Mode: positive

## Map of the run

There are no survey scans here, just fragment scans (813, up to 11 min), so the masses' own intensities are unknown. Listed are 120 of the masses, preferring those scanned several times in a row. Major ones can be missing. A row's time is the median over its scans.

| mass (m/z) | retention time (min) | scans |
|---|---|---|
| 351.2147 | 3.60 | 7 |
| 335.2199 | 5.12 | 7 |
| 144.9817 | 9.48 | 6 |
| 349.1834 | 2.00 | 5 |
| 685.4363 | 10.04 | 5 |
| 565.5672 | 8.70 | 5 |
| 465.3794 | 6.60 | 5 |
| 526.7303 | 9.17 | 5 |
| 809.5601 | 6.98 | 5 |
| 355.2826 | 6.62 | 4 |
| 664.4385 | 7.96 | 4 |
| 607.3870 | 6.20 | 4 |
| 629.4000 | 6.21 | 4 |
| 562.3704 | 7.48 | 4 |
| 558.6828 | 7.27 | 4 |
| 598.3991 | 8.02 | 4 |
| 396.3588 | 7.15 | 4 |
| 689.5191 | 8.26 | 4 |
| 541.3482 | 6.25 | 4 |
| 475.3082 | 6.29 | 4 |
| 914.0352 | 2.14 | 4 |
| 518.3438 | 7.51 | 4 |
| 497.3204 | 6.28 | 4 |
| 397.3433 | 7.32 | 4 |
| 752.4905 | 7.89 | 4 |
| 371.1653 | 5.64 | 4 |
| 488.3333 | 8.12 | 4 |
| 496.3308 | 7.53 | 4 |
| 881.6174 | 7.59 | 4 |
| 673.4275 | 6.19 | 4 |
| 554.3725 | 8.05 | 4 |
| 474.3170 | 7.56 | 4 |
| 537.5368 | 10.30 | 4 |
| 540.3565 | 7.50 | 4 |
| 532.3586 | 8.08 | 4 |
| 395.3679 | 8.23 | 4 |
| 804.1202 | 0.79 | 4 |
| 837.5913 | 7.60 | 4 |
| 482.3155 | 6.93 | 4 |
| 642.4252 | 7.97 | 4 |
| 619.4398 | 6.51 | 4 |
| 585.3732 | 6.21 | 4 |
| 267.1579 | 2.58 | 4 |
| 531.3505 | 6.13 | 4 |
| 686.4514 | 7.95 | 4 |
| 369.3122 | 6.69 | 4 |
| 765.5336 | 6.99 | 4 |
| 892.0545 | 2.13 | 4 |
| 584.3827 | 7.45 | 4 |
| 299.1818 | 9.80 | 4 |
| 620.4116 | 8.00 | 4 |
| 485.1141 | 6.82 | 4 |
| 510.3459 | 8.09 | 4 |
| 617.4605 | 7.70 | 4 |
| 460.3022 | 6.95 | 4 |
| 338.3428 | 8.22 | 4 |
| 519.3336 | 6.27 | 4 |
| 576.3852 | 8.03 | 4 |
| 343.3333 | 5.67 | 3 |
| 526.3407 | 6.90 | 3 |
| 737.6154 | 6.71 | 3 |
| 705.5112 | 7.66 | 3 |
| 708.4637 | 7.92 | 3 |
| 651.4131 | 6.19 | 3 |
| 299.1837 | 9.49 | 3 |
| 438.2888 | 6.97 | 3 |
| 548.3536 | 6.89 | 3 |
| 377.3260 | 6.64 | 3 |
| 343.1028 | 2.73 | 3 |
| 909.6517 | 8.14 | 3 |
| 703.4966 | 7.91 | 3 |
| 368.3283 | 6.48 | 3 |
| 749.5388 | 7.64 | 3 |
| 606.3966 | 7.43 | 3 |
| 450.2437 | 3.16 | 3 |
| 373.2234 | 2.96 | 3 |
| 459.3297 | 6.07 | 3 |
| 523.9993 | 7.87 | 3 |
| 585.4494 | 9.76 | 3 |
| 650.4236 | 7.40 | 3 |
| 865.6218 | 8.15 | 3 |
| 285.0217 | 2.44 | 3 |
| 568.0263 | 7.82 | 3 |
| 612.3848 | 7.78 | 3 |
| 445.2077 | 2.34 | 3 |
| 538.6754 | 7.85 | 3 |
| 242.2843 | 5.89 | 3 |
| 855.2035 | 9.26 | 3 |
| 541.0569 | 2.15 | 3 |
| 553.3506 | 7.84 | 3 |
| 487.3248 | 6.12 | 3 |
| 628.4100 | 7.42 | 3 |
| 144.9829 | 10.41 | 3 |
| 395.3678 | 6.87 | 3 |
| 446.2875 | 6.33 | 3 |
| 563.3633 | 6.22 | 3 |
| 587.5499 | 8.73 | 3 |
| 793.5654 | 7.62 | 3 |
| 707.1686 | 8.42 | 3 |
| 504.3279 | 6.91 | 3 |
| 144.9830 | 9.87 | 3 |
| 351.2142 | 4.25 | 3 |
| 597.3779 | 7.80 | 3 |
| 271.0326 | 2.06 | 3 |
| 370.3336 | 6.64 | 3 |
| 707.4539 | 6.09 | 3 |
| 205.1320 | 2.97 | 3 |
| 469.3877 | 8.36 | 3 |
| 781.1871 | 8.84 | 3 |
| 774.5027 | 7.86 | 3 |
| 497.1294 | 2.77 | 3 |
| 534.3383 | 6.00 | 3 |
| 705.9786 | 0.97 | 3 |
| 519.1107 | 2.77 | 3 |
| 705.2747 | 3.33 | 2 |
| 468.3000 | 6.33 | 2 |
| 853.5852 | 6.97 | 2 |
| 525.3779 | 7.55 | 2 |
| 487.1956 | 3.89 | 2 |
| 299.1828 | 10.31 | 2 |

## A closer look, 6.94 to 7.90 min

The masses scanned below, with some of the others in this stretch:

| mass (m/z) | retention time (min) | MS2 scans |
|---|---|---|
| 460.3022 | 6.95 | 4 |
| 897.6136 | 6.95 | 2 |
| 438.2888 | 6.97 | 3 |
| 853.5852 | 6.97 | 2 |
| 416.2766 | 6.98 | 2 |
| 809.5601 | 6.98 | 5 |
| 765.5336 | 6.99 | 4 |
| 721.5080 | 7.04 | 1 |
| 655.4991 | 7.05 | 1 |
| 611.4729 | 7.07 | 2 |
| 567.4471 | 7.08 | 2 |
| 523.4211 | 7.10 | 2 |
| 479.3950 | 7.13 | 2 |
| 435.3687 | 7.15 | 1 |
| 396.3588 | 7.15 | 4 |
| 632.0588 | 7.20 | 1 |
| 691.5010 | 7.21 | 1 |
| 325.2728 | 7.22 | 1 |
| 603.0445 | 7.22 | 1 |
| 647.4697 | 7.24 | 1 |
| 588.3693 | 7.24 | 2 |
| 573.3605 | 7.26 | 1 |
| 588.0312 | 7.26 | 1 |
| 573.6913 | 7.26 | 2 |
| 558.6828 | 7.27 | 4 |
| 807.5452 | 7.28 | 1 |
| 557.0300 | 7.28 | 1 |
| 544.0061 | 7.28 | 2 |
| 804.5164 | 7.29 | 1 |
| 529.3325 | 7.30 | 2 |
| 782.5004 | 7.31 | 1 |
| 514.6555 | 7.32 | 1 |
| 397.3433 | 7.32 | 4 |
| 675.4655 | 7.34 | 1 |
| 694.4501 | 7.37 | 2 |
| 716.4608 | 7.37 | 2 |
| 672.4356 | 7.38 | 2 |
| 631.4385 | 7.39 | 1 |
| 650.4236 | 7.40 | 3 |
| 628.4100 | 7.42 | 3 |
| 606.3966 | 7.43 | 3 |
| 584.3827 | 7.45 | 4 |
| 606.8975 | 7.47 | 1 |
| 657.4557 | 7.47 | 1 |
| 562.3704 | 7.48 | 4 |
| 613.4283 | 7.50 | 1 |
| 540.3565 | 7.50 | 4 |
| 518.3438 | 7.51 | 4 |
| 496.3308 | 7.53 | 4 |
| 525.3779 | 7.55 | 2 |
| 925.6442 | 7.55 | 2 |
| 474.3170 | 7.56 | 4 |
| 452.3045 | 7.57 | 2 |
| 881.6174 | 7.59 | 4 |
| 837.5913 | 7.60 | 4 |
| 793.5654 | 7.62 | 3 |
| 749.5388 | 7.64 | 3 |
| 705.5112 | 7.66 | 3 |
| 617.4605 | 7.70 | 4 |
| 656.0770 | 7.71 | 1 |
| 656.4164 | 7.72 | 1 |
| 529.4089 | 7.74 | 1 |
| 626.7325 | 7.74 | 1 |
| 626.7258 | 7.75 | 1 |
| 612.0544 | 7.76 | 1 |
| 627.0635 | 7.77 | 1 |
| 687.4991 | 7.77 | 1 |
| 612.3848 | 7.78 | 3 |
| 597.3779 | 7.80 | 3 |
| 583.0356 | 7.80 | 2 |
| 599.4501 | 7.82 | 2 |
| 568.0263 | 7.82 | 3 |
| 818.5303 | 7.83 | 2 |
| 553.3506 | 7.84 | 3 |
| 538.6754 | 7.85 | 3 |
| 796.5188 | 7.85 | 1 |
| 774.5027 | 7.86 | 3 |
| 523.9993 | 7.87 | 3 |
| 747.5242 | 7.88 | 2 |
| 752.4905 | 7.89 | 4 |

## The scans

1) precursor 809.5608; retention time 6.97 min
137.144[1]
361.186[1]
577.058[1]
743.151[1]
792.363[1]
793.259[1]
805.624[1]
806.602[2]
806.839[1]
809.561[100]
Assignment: Tentative composition C40H82NaO14+. This ion alone may not settle the call.

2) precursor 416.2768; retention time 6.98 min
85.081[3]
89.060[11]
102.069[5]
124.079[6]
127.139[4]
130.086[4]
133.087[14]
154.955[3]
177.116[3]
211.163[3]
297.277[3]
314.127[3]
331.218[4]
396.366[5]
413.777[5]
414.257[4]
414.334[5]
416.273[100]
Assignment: Small ions: 130.086 C6H12NO2+, 89.060 C4H9O2+. Possible markers: 89.060 (polyethylene glycol unit).

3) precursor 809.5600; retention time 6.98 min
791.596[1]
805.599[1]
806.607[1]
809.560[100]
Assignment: Tentative composition C40H82NaO14+. This ion alone may not settle the call.

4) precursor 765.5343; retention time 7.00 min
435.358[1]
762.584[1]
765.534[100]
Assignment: Tentative composition C38H78NaO13+. This ion alone may not settle the call.

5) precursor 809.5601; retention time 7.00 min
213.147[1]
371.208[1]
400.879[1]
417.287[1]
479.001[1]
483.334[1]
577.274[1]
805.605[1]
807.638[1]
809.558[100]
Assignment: Tentative composition C40H82NaO14+. This ion alone may not settle the call.

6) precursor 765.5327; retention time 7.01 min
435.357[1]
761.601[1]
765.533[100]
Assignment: Tentative composition C38H78NaO13+. This ion alone may not settle the call.

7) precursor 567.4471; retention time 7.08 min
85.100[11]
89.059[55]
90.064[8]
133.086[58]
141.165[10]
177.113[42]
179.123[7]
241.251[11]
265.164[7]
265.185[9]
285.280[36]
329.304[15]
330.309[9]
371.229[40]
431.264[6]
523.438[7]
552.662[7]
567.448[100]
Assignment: Tentative composition C30H63O9+. This scan alone may not settle the call.

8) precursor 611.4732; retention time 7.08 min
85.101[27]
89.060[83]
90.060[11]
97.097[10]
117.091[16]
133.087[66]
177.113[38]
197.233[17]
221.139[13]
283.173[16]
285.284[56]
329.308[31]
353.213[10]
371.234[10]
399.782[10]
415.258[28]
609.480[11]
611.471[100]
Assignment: Tentative composition C32H67O10+. This scan alone may not settle the call.

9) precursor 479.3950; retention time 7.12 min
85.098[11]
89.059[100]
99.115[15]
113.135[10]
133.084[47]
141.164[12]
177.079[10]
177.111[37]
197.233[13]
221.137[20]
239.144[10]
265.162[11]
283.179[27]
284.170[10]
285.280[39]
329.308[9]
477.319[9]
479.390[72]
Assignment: Small ions: 141.164 C10H21+, 89.059 C4H9O2+. Possible markers: 89.059 (polyethylene glycol unit).

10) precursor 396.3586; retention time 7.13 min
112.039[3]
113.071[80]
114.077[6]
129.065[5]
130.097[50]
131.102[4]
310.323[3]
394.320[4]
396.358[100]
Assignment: Ion C23H46N3O2+, likely [M+H]+ of C23H45N3O2; structure open. Confidence 0.88.
Structure candidates for C23H45N3O2 [M+H]+, most likely first: CCCCCCCCCCCCCCCCCC(=O)NCCN1CCNC1=O (in silico) 0.20; other 0.80
Peak formulas, by exact mass: m/z 396.358 precursor; m/z 130.097 C5H12N3O+; m/z 129.065 C5H9N2O2+; m/z 113.071 C5H9N2O+; m/z 112.039 C5H6NO2+

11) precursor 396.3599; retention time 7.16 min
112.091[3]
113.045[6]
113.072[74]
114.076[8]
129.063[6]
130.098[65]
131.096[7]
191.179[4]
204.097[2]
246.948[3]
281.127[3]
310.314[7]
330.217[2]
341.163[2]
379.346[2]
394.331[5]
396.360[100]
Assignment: Tentative composition C23H46N3O2+. This scan alone may not settle the call. Confidence 0.77.
Peak formulas, by exact mass: m/z 396.360 precursor; m/z 191.179 C14H23+; m/z 130.098 C5H12N3O+; m/z 113.072 C5H9N2O+

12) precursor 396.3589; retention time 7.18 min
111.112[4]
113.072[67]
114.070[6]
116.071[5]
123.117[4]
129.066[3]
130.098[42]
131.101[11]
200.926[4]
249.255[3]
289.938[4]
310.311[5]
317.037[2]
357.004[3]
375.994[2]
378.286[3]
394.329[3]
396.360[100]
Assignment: Small ions: 123.117 C9H15+, 116.071 C5H10NO2+.

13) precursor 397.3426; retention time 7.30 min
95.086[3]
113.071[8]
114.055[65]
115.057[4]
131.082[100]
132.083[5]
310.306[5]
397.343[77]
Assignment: Tentative composition C26H46NaO+. May be an in-source fragment. Confidence 0.58.

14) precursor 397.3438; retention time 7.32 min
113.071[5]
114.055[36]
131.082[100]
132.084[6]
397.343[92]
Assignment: Ion C23H45N2O3+, likely [M+H]+ of C23H44N2O3; structure open. Confidence 0.79.
Structure candidates for C23H44N2O3 [M+H]+, most likely first: CCCCCCCCCCCCCCCCCC(=O)NCCN1CCOC1=O (in silico) 0.16; other 0.84
Peak formulas, by exact mass: m/z 397.343 precursor; m/z 131.082 C5H11N2O2+; m/z 114.055 C5H8NO2+; m/z 113.071 C5H9N2O+

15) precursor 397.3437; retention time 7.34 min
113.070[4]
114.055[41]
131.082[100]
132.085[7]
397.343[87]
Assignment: Ion C23H45N2O3+, likely [M+H]+ of C23H44N2O3; structure open. Confidence 0.79.
Structure candidates for C23H44N2O3 [M+H]+, most likely first: CCCCCCCCCCCCCCCCCC(=O)NCCN1CCOC1=O (in silico) 0.16; other 0.84
Peak formulas, by exact mass: m/z 397.343 precursor; m/z 131.082 C5H11N2O2+; m/z 114.055 C5H8NO2+; m/z 113.070 C5H9N2O+

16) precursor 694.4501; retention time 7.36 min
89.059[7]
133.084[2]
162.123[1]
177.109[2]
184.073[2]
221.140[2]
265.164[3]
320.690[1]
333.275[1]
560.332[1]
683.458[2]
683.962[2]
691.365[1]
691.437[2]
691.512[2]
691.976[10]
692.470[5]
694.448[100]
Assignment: Small ions: 162.123 C6H16N3O2+, 89.059 C4H9O2+. Possible markers: 89.059 (polyethylene glycol unit).

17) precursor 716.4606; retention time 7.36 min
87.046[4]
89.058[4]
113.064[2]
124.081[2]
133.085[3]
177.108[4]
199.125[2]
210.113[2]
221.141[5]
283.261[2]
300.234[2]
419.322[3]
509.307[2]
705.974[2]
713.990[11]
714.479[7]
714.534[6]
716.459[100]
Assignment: Tentative composition C34H70NO12S+. This scan alone may not settle the call.

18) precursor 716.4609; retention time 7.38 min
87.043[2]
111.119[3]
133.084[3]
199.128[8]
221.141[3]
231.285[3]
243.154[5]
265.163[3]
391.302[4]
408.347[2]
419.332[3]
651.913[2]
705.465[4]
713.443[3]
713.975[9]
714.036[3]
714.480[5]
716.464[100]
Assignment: Tentative composition C34H70NO12S+. This scan alone may not settle the call.

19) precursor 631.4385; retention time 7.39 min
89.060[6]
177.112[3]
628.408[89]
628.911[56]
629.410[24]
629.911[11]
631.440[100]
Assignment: Tentative composition C32H64NaO10+. Much of the strong signal is not assigned to this ion.

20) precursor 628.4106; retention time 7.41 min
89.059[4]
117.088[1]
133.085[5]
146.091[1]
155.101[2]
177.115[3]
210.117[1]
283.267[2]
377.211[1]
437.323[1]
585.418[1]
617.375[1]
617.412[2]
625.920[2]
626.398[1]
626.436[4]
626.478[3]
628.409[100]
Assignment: Tentative composition C30H62NO10S+. This scan alone may not settle the call.

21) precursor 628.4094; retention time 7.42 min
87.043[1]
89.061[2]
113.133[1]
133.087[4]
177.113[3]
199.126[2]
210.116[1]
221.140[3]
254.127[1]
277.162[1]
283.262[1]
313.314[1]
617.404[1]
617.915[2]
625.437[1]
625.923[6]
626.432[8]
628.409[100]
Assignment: Tentative composition C30H62NO10S+.

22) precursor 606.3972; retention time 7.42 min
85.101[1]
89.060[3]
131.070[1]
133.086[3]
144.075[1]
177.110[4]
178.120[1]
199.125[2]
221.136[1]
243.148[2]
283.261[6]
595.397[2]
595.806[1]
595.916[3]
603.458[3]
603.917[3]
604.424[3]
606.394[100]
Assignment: Small ions: 133.086 C6H13O3+, 131.070 C6H11O3+, 89.060 C4H9O2+, 85.101 C6H13+. Possible markers: 133.086 (polyethylene glycol unit), 89.060 (polyethylene glycol unit).

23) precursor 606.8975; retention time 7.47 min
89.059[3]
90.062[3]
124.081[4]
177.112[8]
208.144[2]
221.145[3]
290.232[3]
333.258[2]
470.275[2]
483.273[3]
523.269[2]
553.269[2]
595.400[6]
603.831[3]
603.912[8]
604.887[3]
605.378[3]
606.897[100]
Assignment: Small ions: 89.059 C4H9O2+. Possible markers: 89.059 (polyethylene glycol unit).

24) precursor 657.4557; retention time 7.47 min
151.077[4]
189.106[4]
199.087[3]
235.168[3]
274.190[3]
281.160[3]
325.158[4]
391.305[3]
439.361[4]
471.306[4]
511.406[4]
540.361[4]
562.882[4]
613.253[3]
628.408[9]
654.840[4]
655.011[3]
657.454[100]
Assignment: Tentative composition C34H66NaO10+. This scan alone may not settle the call.

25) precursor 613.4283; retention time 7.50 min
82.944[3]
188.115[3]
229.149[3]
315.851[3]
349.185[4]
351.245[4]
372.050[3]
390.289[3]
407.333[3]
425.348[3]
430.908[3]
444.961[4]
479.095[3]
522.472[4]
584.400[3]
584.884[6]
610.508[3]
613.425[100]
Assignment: Composition C32H62NaO9+; not identified further. This scan alone may not settle the call.

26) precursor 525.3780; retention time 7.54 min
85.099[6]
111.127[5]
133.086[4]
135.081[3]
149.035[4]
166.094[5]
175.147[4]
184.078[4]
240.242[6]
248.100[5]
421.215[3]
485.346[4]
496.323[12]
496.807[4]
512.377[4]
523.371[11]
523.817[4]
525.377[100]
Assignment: Tentative composition C28H54NaO7+. This scan alone may not settle the call.

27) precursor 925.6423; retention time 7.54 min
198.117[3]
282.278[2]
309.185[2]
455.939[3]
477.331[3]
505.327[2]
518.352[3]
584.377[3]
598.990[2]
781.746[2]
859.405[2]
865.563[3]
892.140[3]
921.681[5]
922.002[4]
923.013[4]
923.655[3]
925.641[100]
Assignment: Tentative composition C46H94NaO16+. This ion alone may not settle the call.

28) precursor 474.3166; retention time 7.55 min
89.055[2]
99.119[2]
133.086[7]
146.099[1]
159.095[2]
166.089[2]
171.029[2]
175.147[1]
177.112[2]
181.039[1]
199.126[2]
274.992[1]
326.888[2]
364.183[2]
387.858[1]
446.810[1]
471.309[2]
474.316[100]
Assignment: Small ions: 171.029 C7H7O5+, 133.086 C6H13O3+. Possible markers: 133.086 (polyethylene glycol unit).

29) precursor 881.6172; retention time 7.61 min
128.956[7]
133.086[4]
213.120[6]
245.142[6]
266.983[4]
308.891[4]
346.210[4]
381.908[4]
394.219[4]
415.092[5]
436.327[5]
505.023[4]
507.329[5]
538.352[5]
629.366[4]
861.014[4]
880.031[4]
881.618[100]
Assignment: Tentative composition C44H90NaO15+. This ion alone may not settle the call.

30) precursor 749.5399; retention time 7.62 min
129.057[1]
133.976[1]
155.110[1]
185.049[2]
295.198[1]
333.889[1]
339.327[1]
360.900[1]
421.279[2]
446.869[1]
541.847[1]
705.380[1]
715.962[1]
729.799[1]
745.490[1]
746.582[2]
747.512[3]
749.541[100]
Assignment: Tentative composition C38H78NaO12+. This ion alone may not settle the call.

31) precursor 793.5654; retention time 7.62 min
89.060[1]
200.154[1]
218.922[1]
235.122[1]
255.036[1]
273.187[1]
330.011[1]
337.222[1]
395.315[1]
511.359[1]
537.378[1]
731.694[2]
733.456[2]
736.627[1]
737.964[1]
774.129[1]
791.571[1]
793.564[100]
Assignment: Tentative composition C40H82NaO13+. This ion alone may not settle the call.

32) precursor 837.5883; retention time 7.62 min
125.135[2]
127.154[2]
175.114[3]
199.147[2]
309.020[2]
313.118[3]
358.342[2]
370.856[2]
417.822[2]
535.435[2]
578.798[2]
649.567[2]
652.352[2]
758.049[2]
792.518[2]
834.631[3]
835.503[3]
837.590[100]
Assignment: Tentative composition C42H86NaO14+. This ion alone may not settle the call.

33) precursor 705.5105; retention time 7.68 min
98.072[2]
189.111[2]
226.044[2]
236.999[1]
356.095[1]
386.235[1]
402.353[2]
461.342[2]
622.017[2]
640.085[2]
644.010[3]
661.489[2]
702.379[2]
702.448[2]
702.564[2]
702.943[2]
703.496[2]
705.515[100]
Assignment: Tentative composition C36H74NaO11+. This ion alone may not settle the call.

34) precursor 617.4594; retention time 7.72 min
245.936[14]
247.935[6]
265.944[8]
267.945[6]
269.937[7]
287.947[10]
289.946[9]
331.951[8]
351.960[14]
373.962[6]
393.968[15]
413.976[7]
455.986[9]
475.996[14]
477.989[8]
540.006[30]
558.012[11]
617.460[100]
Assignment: Tentative composition C32H66NaO9+. This ion alone may not settle the call.

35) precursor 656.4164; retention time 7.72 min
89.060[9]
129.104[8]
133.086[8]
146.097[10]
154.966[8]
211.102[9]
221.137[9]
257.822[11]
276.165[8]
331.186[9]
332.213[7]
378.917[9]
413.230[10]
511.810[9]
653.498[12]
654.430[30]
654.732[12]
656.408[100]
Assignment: Small ions: 133.086 C6H13O3+, 89.060 C4H9O2+. Possible markers: 133.086 (polyethylene glycol unit), 89.060 (polyethylene glycol unit).

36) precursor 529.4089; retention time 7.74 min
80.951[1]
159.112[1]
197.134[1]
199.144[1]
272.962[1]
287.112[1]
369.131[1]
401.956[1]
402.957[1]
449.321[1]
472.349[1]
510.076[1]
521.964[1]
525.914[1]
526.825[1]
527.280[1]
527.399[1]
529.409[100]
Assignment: Tentative composition C28H58NaO7+. This ion alone may not settle the call.

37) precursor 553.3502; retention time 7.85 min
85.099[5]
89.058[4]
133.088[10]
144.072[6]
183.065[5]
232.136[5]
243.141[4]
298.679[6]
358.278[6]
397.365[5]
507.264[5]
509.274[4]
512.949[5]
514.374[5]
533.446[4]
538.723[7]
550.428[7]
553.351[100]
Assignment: Tentative composition C32H50NaO6+. This scan alone may not settle the call.

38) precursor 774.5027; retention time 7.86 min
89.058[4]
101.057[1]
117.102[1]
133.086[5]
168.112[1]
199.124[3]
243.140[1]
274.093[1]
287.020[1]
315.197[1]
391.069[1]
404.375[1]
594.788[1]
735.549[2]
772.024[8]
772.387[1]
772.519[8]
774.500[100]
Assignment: Small ions: 168.112 C8H14N3O+, 133.086 C6H13O3+, 117.102 C5H13N2O+. Possible markers: 133.086 (polyethylene glycol unit).

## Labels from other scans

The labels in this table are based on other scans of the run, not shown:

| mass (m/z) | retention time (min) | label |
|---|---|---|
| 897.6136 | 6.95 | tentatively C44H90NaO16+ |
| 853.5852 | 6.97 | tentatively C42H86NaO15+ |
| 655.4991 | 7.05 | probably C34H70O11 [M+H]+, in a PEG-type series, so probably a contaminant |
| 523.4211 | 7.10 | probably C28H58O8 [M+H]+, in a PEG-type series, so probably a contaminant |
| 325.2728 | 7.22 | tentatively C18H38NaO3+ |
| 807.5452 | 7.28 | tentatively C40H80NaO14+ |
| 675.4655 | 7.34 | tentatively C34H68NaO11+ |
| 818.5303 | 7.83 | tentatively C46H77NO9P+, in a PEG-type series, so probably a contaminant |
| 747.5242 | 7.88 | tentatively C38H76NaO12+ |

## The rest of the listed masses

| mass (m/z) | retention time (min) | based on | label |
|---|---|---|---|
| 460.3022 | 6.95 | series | probably an ethoxylated polymer, in a series 44.026 Da apart in neutral mass |
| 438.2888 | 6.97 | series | probably an ethoxylated polymer, in a series 44.026 Da apart in neutral mass |
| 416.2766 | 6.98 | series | probably an ethoxylated polymer, in a series 44.026 Da apart in neutral mass |
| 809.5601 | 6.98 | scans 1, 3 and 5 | tentatively C40H82NaO14+ |
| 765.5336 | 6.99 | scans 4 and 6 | tentatively C38H78NaO13+ |
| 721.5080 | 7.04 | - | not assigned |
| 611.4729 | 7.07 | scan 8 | tentatively C32H67O10+, in a PEG-type series, so probably a contaminant |
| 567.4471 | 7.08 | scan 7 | tentatively C30H63O9+, in a PEG-type series, so probably a contaminant |
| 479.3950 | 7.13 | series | probably an ethoxylated polymer, in a series 44.026 Da apart in neutral mass |
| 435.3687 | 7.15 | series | probably an ethoxylated polymer, in a series 44.026 Da apart in neutral mass |
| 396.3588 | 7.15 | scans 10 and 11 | probably C23H45N3O2 [M+H]+ |
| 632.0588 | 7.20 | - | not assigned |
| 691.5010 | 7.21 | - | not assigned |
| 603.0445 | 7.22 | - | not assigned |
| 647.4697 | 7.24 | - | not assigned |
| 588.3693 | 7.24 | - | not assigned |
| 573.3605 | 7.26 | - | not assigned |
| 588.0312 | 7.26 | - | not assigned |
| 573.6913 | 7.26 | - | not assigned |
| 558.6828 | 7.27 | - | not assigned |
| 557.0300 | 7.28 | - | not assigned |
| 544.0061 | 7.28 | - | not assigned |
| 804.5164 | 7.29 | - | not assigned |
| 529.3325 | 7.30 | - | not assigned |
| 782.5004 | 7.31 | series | probably an ethoxylated polymer, in a series 44.026 Da apart in neutral mass |
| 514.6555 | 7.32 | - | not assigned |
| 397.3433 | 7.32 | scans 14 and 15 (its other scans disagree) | probably C23H44N2O3 [M+H]+ |
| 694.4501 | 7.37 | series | probably an ethoxylated polymer, in a series 44.026 Da apart in neutral mass |
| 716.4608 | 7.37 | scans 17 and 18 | tentatively C34H70NO12S+, in a PEG-type series, so probably a contaminant |
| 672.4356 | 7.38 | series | probably an ethoxylated polymer, in a series 44.026 Da apart in neutral mass |
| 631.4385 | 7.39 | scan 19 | tentatively C32H64NaO10+ (the spectrum may be mixed) |
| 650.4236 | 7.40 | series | probably an ethoxylated polymer, in a series 44.026 Da apart in neutral mass |
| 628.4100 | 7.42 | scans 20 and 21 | tentatively C30H62NO10S+, in a PEG-type series, so probably a contaminant |
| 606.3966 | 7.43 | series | probably an ethoxylated polymer, in a series 44.026 Da apart in neutral mass |
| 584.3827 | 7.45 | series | probably an ethoxylated polymer, in a series 44.026 Da apart in neutral mass |
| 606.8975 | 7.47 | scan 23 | not assigned |
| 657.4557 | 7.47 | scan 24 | tentatively C34H66NaO10+ |
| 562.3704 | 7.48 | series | probably an ethoxylated polymer, in a series 44.026 Da apart in neutral mass |
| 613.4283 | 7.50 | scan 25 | probably C32H62NaO9+ |
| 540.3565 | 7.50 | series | probably an ethoxylated polymer, in a series 44.026 Da apart in neutral mass |
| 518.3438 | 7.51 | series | probably an ethoxylated polymer, in a series 44.026 Da apart in neutral mass |
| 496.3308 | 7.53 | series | probably an ethoxylated polymer, in a series 44.026 Da apart in neutral mass |
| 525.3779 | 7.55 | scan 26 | tentatively C28H54NaO7+ |
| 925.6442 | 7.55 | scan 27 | tentatively C46H94NaO16+ |
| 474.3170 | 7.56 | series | probably an ethoxylated polymer, in a series 44.026 Da apart in neutral mass |
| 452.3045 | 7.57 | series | probably an ethoxylated polymer, in a series 44.026 Da apart in neutral mass |
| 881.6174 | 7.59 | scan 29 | tentatively C44H90NaO15+ |
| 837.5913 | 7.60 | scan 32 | tentatively C42H86NaO14+ |
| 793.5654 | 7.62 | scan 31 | tentatively C40H82NaO13+ |
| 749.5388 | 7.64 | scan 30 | tentatively C38H78NaO12+ |
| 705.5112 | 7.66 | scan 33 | tentatively C36H74NaO11+ |
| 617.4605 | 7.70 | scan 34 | tentatively C32H66NaO9+ |
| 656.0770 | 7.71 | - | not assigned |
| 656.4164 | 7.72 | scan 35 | not assigned |
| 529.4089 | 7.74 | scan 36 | tentatively C28H58NaO7+ |
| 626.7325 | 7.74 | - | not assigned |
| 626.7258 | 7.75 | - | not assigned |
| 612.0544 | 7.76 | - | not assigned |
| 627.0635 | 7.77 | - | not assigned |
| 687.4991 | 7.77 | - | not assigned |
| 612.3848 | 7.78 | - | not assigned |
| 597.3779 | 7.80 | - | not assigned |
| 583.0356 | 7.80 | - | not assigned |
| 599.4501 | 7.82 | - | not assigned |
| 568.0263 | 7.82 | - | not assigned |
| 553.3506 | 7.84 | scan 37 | tentatively C32H50NaO6+ |
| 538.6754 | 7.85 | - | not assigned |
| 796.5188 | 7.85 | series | probably an ethoxylated polymer, in a series 44.026 Da apart in neutral mass |
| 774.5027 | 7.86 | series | probably an ethoxylated polymer, in a series 44.026 Da apart in neutral mass |
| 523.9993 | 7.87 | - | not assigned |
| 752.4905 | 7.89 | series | probably an ethoxylated polymer, in a series 44.026 Da apart in neutral mass |